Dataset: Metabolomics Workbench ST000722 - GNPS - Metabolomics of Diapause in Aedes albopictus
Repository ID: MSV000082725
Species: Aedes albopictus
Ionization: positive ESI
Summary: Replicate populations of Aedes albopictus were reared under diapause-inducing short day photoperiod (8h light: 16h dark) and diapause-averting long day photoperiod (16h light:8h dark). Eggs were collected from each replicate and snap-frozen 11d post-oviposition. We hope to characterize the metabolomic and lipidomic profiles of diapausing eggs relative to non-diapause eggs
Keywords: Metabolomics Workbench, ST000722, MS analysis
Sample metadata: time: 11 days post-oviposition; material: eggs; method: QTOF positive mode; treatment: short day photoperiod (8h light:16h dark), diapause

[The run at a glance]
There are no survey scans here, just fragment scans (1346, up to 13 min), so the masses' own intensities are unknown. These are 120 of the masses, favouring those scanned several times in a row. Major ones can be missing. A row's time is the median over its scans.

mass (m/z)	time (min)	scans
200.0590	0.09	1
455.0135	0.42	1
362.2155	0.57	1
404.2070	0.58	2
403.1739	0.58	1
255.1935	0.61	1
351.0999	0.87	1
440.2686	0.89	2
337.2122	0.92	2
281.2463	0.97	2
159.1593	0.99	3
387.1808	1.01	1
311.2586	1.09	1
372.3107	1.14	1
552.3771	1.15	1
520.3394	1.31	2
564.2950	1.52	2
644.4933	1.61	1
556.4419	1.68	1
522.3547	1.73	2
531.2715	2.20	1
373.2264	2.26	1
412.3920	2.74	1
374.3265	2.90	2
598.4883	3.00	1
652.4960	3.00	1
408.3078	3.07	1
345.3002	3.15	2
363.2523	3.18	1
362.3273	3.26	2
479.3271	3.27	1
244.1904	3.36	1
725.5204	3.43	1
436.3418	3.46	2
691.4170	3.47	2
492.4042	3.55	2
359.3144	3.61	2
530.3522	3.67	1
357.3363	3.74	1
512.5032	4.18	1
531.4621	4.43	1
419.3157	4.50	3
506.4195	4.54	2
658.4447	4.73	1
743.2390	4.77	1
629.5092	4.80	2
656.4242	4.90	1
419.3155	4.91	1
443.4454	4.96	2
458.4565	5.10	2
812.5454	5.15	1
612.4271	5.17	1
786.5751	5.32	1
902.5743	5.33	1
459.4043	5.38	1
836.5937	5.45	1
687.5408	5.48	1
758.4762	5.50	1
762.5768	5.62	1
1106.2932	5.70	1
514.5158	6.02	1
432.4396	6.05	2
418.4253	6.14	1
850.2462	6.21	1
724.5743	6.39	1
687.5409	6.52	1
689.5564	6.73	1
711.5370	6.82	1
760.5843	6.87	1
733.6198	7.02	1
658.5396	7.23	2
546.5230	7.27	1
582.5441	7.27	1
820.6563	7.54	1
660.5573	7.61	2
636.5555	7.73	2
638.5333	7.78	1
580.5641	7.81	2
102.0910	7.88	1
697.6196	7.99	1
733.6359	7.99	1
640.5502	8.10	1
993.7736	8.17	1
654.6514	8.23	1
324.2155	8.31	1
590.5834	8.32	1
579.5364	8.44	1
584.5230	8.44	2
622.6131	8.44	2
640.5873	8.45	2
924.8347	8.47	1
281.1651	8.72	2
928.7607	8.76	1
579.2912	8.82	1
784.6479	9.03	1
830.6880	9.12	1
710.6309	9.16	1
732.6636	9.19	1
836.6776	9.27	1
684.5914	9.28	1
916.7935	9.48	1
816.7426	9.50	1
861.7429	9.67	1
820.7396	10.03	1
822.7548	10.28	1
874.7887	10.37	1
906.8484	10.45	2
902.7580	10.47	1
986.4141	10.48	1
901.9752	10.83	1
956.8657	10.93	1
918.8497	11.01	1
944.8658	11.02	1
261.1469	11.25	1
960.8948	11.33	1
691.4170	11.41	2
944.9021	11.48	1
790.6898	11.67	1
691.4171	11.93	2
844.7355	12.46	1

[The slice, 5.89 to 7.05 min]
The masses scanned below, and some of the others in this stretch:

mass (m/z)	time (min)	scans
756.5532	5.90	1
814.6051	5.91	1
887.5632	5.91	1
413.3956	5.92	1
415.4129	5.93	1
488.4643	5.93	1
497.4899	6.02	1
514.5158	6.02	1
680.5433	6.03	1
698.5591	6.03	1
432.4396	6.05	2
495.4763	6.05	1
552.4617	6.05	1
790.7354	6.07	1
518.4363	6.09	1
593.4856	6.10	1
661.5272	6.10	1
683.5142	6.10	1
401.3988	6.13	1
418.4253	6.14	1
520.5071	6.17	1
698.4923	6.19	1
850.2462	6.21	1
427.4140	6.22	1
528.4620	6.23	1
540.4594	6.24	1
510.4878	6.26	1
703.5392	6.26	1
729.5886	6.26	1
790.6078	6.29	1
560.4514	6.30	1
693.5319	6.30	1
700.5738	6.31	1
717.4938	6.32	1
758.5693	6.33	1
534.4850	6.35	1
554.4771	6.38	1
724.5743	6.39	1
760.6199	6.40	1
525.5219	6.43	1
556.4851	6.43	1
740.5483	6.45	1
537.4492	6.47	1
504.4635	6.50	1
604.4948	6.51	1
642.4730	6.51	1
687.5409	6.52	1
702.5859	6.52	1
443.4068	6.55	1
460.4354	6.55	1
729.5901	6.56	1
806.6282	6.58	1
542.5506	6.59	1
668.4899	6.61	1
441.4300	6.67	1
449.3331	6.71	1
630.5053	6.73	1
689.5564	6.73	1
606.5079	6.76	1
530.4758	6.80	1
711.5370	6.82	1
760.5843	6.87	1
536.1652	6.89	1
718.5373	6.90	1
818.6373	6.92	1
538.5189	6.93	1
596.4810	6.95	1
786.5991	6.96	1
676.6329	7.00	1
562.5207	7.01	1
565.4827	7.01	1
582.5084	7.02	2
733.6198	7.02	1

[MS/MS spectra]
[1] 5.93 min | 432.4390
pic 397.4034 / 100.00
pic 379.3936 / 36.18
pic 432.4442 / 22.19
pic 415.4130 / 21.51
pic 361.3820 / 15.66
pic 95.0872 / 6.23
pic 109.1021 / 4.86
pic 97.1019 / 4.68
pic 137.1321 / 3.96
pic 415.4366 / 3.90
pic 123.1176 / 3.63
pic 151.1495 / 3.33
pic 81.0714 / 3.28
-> Ion C26H58NO3+, likely [M+NH4]+ of C26H54O3; structure open.
Fragment ions:
m/z 97.1019 C7H13+
m/z 109.1021 C8H13+
m/z 361.3820 C26H49+
m/z 379.3936 C26H51O+ (2 H2O + NH3 lost)
m/z 397.4034 C26H53O2+ (H2O + NH3 lost)
m/z 415.4130 C26H55O3+ (NH3 lost)
m/z 432.4442 C26H58NO3+ (precursor)
Possible structures for C26H54O3 [M+NH4]+ (probability):
hexacosane-1,3,25-triol, CC(O)CCCCCCCCCCCCCCCCCCCCCC(O)CCO 0.10
OCCCCCCCCCCCCCCCCCCCCCCCCC(O)CO (in silico) 0.05
other 0.85

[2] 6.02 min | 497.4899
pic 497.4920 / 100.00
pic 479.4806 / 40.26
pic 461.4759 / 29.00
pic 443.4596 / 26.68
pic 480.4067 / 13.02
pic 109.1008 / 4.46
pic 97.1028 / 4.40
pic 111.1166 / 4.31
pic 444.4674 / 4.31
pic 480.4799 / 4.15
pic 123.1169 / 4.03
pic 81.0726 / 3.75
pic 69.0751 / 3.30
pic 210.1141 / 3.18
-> Losses from the precursor: H2O to 479.4806, 3 H2O to 443.4596. Fragments with one fitting formula: 123.1169 C9H15+, 111.1166 C8H15+, 109.1008 C8H13+.

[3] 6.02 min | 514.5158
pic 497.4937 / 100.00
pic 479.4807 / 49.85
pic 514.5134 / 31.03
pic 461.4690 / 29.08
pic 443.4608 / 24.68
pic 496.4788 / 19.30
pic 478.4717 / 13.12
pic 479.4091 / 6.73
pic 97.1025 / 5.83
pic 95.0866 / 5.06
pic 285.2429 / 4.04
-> Ranked ion formulas (unconfirmed): C32H68NO3+ 0.35.

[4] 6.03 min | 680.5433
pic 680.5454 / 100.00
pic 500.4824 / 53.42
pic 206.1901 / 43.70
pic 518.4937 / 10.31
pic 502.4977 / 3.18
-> Probably HexCer 34:2;O2, C40H75NO8, as [M+H-H2O]+.
Fragment ions:
m/z 206.1901 C14H24N+
m/z 500.4824 C34H62NO+ (C6H12O6 lost)
m/z 502.4977 C34H64NO+ (C6H10O6 lost)
m/z 518.4937 C34H64NO2+ (C6H10O5 lost)
m/z 680.5454 C40H74NO7+ (precursor)

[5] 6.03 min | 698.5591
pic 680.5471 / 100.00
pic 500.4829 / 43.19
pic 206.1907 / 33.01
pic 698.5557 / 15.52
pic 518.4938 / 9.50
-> Comes out with scan 4, and together they fit one molecule, C40H75NO8, as [M+H-H2O]+ there and [M+H]+ here. Tentatively the lipid HexCer 34:2;O2 (C40H75NO8, [M+H]+).
Fragment ions:
m/z 206.1907 C14H24N+
m/z 500.4829 C34H62NO+ (C6H14O7 lost)
m/z 518.4938 C34H64NO2+ (C6H12O6 lost)
m/z 680.5471 C40H74NO7+ (H2O lost)
m/z 698.5557 C40H76NO8+ (precursor)

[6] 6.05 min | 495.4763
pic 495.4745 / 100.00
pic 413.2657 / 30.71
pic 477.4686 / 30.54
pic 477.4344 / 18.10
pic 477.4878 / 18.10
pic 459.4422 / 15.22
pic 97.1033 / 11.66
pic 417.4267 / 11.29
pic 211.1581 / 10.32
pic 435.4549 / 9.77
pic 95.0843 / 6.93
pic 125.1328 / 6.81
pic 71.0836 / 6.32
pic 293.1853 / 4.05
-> Tentative composition C32H63O3+.

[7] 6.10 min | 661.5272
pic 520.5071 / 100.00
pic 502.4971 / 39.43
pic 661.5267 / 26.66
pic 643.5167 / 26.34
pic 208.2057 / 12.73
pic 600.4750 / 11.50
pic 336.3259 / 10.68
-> Tentatively the lipid PE-Cer 34:1;O2 (C36H73N2O6P, [M+H]+).
Fragment ions:
m/z 208.2057 C14H26N+
m/z 336.3259 C22H42NO+
m/z 502.4971 C34H64NO+
m/z 520.5071 C34H66NO2+ (C2H8NO4P lost)
m/z 600.4750 C34H67NO5P+ (C2H7NO lost)
m/z 643.5167 C36H72N2O5P+ (H2O lost)
m/z 661.5267 C36H74N2O6P+ (precursor)

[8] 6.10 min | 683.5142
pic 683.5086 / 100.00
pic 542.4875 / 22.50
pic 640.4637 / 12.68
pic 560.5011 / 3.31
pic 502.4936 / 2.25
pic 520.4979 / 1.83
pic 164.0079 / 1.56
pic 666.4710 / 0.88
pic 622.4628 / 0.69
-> Elutes with scan 7, and together they fit one molecule, C36H73N2O6P, as [M+H]+ there and [M+Na]+ here. Tentatively the lipid PE-Cer 34:1;O2 (C36H73N2O6P, [M+Na]+).
Fragment ions:
m/z 164.0079 C2H8NNaO4P+
m/z 502.4936 C32H65NNaO+ (C4H8NO5P lost)
m/z 542.4875 C34H65NNaO2+ (C2H8NO4P lost)
m/z 560.5011 C34H67NNaO3+ (C2H6NO3P lost)
m/z 640.4637 C34H68NNaO6P+ (C2H5N lost)
m/z 683.5086 C36H73N2NaO6P+ (precursor)

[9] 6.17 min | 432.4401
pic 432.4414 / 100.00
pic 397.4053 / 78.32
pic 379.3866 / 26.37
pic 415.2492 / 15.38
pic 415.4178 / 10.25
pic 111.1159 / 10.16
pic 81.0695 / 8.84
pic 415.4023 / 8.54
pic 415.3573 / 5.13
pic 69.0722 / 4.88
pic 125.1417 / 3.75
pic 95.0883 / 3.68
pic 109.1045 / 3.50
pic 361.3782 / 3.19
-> Tentative composition C26H58NO3+. A better scan would help confirm this.
Fragment ions:
m/z 81.0695 C6H9+
m/z 111.1159 C8H15+
m/z 397.4053 C26H53O2+ (H2O + NH3 lost)
m/z 432.4414 C26H58NO3+ (precursor)

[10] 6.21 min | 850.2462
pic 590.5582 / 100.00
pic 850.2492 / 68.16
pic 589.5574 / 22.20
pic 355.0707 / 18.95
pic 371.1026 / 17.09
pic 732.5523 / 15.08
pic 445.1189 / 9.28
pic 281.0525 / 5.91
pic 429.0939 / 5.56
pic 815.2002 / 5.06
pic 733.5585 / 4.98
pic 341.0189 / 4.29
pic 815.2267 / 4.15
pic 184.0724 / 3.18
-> Likely siloxane background ion. A better scan would help confirm this.

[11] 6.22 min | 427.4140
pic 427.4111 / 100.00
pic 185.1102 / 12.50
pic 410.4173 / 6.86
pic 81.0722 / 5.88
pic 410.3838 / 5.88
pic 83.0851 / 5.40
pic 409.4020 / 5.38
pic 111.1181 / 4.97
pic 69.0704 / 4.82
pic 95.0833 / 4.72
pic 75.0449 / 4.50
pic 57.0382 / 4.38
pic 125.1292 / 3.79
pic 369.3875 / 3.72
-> Tentative composition C27H55O3+.

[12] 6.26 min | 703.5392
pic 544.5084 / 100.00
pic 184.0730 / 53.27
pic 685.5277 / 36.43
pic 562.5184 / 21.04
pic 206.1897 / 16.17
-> Tentative composition C38H76N2O7P+. Likely class: Organic phosphoric acids and derivatives.
Fragment ions:
m/z 184.0730 C5H15NO4P+
m/z 206.1897 C14H24N+
m/z 544.5084 C36H66NO2+
m/z 562.5184 C36H68NO3+ (C2H8NO4P lost)
m/z 685.5277 C38H74N2O6P+ (H2O lost)

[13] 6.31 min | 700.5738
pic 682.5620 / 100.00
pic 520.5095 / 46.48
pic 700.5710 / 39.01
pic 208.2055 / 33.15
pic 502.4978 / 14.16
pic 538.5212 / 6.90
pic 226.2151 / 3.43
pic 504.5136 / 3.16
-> Probably HexCer 34:1;O2, C40H77NO8, as [M+H]+.
Fragment ions:
m/z 208.2055 C14H26N+
m/z 502.4978 C34H64NO+ (C6H14O7 lost)
m/z 520.5095 C34H66NO2+ (C6H12O6 lost)
m/z 538.5212 C34H68NO3+ (C6H10O5 lost)
m/z 682.5620 C40H76NO7+ (H2O lost)
m/z 700.5710 C40H78NO8+ (precursor)

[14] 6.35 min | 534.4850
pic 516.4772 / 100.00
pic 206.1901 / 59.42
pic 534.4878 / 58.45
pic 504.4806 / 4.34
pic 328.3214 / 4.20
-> Probably Cer 34:3;O2, C34H63NO3, as [M+H]+.
Fragment ions:
m/z 206.1901 C14H24N+
m/z 328.3214 C20H42NO2+
m/z 516.4772 C34H62NO2+ (H2O lost)
m/z 534.4878 C34H64NO3+ (precursor)

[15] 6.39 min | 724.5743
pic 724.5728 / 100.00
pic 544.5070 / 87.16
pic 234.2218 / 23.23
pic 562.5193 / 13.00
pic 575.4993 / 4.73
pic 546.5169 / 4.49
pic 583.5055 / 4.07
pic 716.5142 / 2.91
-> Ion C42H78NO8+, likely [M+H]+ of C42H77NO8; structure open.
Fragment ions:
m/z 234.2218 C16H28N+
m/z 544.5070 C36H66NO2+ (C6H12O6 lost)
m/z 562.5193 C36H68NO3+ (C6H10O5 lost)
m/z 575.4993 C37H67O4+ (C5H11NO4 lost)
m/z 583.5055 C39H67O3+
m/z 724.5728 C42H78NO8+ (precursor)

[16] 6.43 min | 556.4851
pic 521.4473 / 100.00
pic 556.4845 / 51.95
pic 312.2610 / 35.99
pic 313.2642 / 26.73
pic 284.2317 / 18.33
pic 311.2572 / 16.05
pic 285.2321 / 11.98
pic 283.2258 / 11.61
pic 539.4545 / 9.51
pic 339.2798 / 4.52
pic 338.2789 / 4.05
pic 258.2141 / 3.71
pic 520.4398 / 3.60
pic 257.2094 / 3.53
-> Tentative composition C33H64NO5+. The selected precursor is its M+2 isotope peak.

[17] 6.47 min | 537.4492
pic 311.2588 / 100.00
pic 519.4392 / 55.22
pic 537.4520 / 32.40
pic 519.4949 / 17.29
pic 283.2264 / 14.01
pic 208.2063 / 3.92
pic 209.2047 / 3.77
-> Losses from the precursor: H2O to 519.4392. Ranked ion formulas (unconfirmed): C33H61O5+ 0.82; C31H62NaO5+ 0.17. Top candidate: [M+H]+ of C33H60O5. If C33H61O5+: assigned ions: 519.4392 C33H59O4+, 311.2588 C19H35O3+, 283.2264 C17H31O3+.

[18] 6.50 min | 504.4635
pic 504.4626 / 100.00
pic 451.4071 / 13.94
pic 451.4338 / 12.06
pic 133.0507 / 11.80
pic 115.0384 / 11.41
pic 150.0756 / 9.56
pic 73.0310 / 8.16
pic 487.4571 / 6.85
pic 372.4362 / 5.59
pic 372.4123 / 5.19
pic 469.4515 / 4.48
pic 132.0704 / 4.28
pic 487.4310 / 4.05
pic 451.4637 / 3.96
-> Fragments with one fitting formula: 115.0384 C5H7O3+.

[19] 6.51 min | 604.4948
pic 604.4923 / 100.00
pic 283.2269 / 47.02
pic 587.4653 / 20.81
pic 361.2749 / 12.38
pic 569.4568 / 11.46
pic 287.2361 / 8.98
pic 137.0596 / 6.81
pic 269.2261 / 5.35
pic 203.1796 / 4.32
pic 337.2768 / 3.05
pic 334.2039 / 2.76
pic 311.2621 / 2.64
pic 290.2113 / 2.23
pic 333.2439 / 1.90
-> diacylglycerol; DG 14:1_20:4; C37H62O5; [M+NH4]+.
Fragment ions:
m/z 137.0596 C8H9O2+
m/z 203.1796 C15H23+
m/z 269.2261 C20H29+
m/z 283.2269 C17H31O3+
m/z 287.2361 C20H31O+
m/z 290.2113 C18H28NO2+
m/z 333.2439 C21H33O3+
m/z 361.2749 C23H37O3+
m/z 569.4568 C37H61O4+ (H2O + NH3 lost)
m/z 587.4653 C37H63O5+ (NH3 lost)
m/z 604.4923 C37H66NO5+ (precursor)

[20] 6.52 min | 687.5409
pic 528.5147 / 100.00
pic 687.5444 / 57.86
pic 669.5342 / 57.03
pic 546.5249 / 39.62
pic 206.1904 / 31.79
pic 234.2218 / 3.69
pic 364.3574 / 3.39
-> Probably PE-Cer 36:2;O2, C38H75N2O6P, as [M+H]+.
Fragment ions:
m/z 206.1904 C14H24N+
m/z 528.5147 C36H66NO+
m/z 546.5249 C36H68NO2+ (C2H8NO4P lost)
m/z 669.5342 C38H74N2O5P+ (H2O lost)
m/z 687.5444 C38H76N2O6P+ (precursor)

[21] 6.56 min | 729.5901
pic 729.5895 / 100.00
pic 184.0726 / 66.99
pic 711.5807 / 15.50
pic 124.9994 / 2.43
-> sphingomyelin; SM 36:2;O2; C41H81N2O6P; [M+H]+.
Fragment ions:
m/z 184.0726 C5H15NO4P+
m/z 711.5807 C41H80N2O5P+ (H2O lost)
m/z 729.5895 C41H82N2O6P+ (precursor)

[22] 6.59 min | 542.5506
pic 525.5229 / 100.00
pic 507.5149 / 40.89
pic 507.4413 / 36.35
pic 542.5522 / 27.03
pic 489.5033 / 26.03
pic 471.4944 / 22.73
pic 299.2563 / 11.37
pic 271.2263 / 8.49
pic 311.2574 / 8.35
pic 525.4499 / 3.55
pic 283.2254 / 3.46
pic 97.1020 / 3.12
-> Losses from the precursor: NH3 to 525.5229, H2O + NH3 to 507.5149.

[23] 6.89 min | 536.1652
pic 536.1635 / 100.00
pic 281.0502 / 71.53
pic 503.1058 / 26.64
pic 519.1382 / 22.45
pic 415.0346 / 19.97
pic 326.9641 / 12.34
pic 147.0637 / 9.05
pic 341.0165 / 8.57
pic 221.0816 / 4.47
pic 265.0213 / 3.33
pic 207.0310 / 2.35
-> Likely siloxane background ion.

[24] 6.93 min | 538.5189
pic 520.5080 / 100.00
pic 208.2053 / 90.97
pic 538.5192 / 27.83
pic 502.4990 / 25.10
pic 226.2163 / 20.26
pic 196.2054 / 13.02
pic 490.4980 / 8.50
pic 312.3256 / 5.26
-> Tentatively the lipid Cer 34:1;O2 (C34H67NO3, [M+H]+).
Fragment ions:
m/z 196.2054 C13H26N+
m/z 208.2053 C14H26N+
m/z 226.2163 C14H28NO+
m/z 312.3256 C20H42NO+
m/z 490.4980 C33H64NO+ (CH4O2 lost)
m/z 502.4990 C34H64NO+ (2 H2O lost)
m/z 520.5080 C34H66NO2+ (H2O lost)
m/z 538.5192 C34H68NO3+ (precursor)

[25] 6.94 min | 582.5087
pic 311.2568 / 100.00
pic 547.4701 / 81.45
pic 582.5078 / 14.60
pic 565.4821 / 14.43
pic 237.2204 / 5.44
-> DG 16:1_16:1, C35H64O5, [M+NH4]+; diacylglycerol by its class-specific fragments. Double-bond positions are not determined.
Fragment ions:
m/z 237.2204 C16H29O+
m/z 311.2568 C19H35O3+
m/z 547.4701 C35H63O4+ (H2O + NH3 lost)
m/z 565.4821 C35H65O5+ (NH3 lost)
m/z 582.5078 C35H68NO5+ (precursor)

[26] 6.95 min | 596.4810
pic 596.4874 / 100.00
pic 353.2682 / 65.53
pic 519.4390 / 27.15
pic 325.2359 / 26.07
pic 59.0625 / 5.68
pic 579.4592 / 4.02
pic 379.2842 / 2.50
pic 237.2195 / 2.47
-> Ranked ion formulas (unconfirmed): C35H67NO4P+ 0.15.

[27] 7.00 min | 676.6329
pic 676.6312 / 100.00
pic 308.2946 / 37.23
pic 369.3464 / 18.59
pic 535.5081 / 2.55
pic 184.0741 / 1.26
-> Tentative composition C42H82N3O3+.
Fragment ions:
m/z 308.2946 C20H38NO+
m/z 369.3464 C22H45N2O2+
m/z 535.5081 C35H67O3+ (C7H15N3 lost)
m/z 676.6312 C42H82N3O3+ (precursor)

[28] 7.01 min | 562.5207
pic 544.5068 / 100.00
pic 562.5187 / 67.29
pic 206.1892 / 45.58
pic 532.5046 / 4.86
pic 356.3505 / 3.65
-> Tentatively the lipid Cer 36:3;O2 (C36H67NO3, [M+H]+).
Fragment ions:
m/z 206.1892 C14H24N+
m/z 532.5046 C35H66NO2+ (CH2O lost)
m/z 544.5068 C36H66NO2+ (H2O lost)
m/z 562.5187 C36H68NO3+ (precursor)

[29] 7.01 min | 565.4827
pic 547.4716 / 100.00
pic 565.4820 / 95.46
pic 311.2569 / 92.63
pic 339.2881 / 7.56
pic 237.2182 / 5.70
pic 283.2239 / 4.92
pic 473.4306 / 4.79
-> Comes out with scan 25, and the two masses fit one molecule, C35H64O5, as [M+NH4]+ there and [M+H]+ here. So this ion is probably C35H65O5+.
Fragment ions:
m/z 311.2569 C19H35O3+
m/z 339.2881 C21H39O3+
m/z 547.4716 C35H63O4+ (H2O lost)
m/z 565.4820 C35H65O5+ (precursor)

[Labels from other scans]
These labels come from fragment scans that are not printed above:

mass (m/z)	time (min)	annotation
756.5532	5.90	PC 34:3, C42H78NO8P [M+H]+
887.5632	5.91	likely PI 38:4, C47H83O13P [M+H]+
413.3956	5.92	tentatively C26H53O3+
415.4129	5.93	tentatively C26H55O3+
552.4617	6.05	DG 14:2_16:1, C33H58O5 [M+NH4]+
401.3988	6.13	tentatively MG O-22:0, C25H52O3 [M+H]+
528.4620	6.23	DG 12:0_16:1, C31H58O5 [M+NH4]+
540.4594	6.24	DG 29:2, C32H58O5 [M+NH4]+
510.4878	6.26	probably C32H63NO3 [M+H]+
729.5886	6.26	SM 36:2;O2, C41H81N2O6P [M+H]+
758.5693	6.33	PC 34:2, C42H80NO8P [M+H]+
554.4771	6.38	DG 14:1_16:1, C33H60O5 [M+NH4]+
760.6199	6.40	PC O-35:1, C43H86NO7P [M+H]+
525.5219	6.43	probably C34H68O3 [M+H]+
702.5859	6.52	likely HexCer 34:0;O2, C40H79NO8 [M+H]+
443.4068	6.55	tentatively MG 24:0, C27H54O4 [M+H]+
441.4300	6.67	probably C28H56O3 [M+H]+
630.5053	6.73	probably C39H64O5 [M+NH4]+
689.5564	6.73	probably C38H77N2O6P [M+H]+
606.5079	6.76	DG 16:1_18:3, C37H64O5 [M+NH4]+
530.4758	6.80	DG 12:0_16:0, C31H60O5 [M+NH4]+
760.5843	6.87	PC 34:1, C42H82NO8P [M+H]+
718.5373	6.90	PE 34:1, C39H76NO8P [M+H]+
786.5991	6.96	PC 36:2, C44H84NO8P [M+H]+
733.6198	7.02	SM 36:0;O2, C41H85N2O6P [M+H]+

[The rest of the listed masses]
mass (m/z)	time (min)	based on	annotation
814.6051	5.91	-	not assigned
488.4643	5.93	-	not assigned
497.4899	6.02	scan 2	not assigned
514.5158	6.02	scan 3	not assigned
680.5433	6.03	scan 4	likely HexCer 34:2;O2, C40H75NO8 [M+H-H2O]+
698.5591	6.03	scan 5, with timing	probably [M+H]+ of the molecule that gives 680.5433 (likely HexCer 34:2;O2)
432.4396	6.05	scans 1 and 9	probably C26H54O3 [M+NH4]+
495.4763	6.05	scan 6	tentatively C32H63O3+
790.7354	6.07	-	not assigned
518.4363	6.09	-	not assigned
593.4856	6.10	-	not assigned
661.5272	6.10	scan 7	tentatively PE-Cer 34:1;O2, C36H73N2O6P [M+H]+
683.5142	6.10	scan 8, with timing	probably [M+Na]+ of the molecule that gives 661.5272 (tentatively PE-Cer 34:1;O2)
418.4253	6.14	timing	probably [M+NH4]+ of the molecule that gives 401.3988 (tentatively MG O-22:0)
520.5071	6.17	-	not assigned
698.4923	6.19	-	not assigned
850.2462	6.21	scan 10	probably a siloxane background ion
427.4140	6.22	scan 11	tentatively C27H55O3+
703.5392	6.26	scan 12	tentatively C38H76N2O7P+
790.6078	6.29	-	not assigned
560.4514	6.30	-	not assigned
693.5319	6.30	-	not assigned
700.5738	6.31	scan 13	likely HexCer 34:1;O2, C40H77NO8 [M+H]+
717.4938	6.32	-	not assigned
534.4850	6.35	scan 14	likely Cer 34:3;O2, C34H63NO3 [M+H]+
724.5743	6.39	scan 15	probably C42H77NO8 [M+H]+
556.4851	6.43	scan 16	perhaps an isotope peak of C33H64NO5+
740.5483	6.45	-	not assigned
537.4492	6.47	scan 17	not assigned
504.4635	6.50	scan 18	not assigned
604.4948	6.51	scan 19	DG 14:1_20:4, C37H62O5 [M+NH4]+
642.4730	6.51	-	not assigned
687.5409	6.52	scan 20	likely PE-Cer 36:2;O2, C38H75N2O6P [M+H]+
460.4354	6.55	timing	probably [M+NH4]+ of the molecule that gives 443.4068 (tentatively MG 24:0)
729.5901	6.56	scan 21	SM 36:2;O2, C41H81N2O6P [M+H]+
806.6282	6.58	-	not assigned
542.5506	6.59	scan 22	not assigned
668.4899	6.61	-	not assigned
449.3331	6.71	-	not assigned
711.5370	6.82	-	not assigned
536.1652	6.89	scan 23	probably a siloxane background ion
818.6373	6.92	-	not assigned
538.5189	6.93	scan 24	tentatively Cer 34:1;O2, C34H67NO3 [M+H]+
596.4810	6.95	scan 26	not assigned
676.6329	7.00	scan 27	tentatively C42H82N3O3+
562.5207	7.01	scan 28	tentatively Cer 36:3;O2, C36H67NO3 [M+H]+
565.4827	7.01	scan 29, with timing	probably [M+H]+ of the molecule that gives 582.5084 (DG 16:1_16:1)
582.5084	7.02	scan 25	DG 16:1_16:1, C35H64O5 [M+NH4]+

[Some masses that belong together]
- At 6.03 min, 2 masses probably come from one molecule, likely HexCer 34:2;O2 (C40H75NO8): 680.5433 [M+H-H2O]+ and 698.5591 [M+H]+.
- At 6.10 min, 2 masses probably come from one molecule, tentatively PE-Cer 34:1;O2 (C36H73N2O6P): 661.5272 [M+H]+ and 683.5142 [M+Na]+.
- At 6.13 min, 2 masses probably come from one molecule, tentatively MG O-22:0 (C25H52O3): 401.3988 [M+H]+ and 418.4253 [M+NH4]+.
- At 6.55 min, 2 masses probably come from one molecule, tentatively MG 24:0 (C27H54O4): 443.4068 [M+H]+ and 460.4354 [M+NH4]+.
- At 7.02 min, 2 masses probably come from one molecule, DG 16:1_16:1 (C35H64O5): 582.5084 [M+NH4]+ and 565.4827 [M+H]+.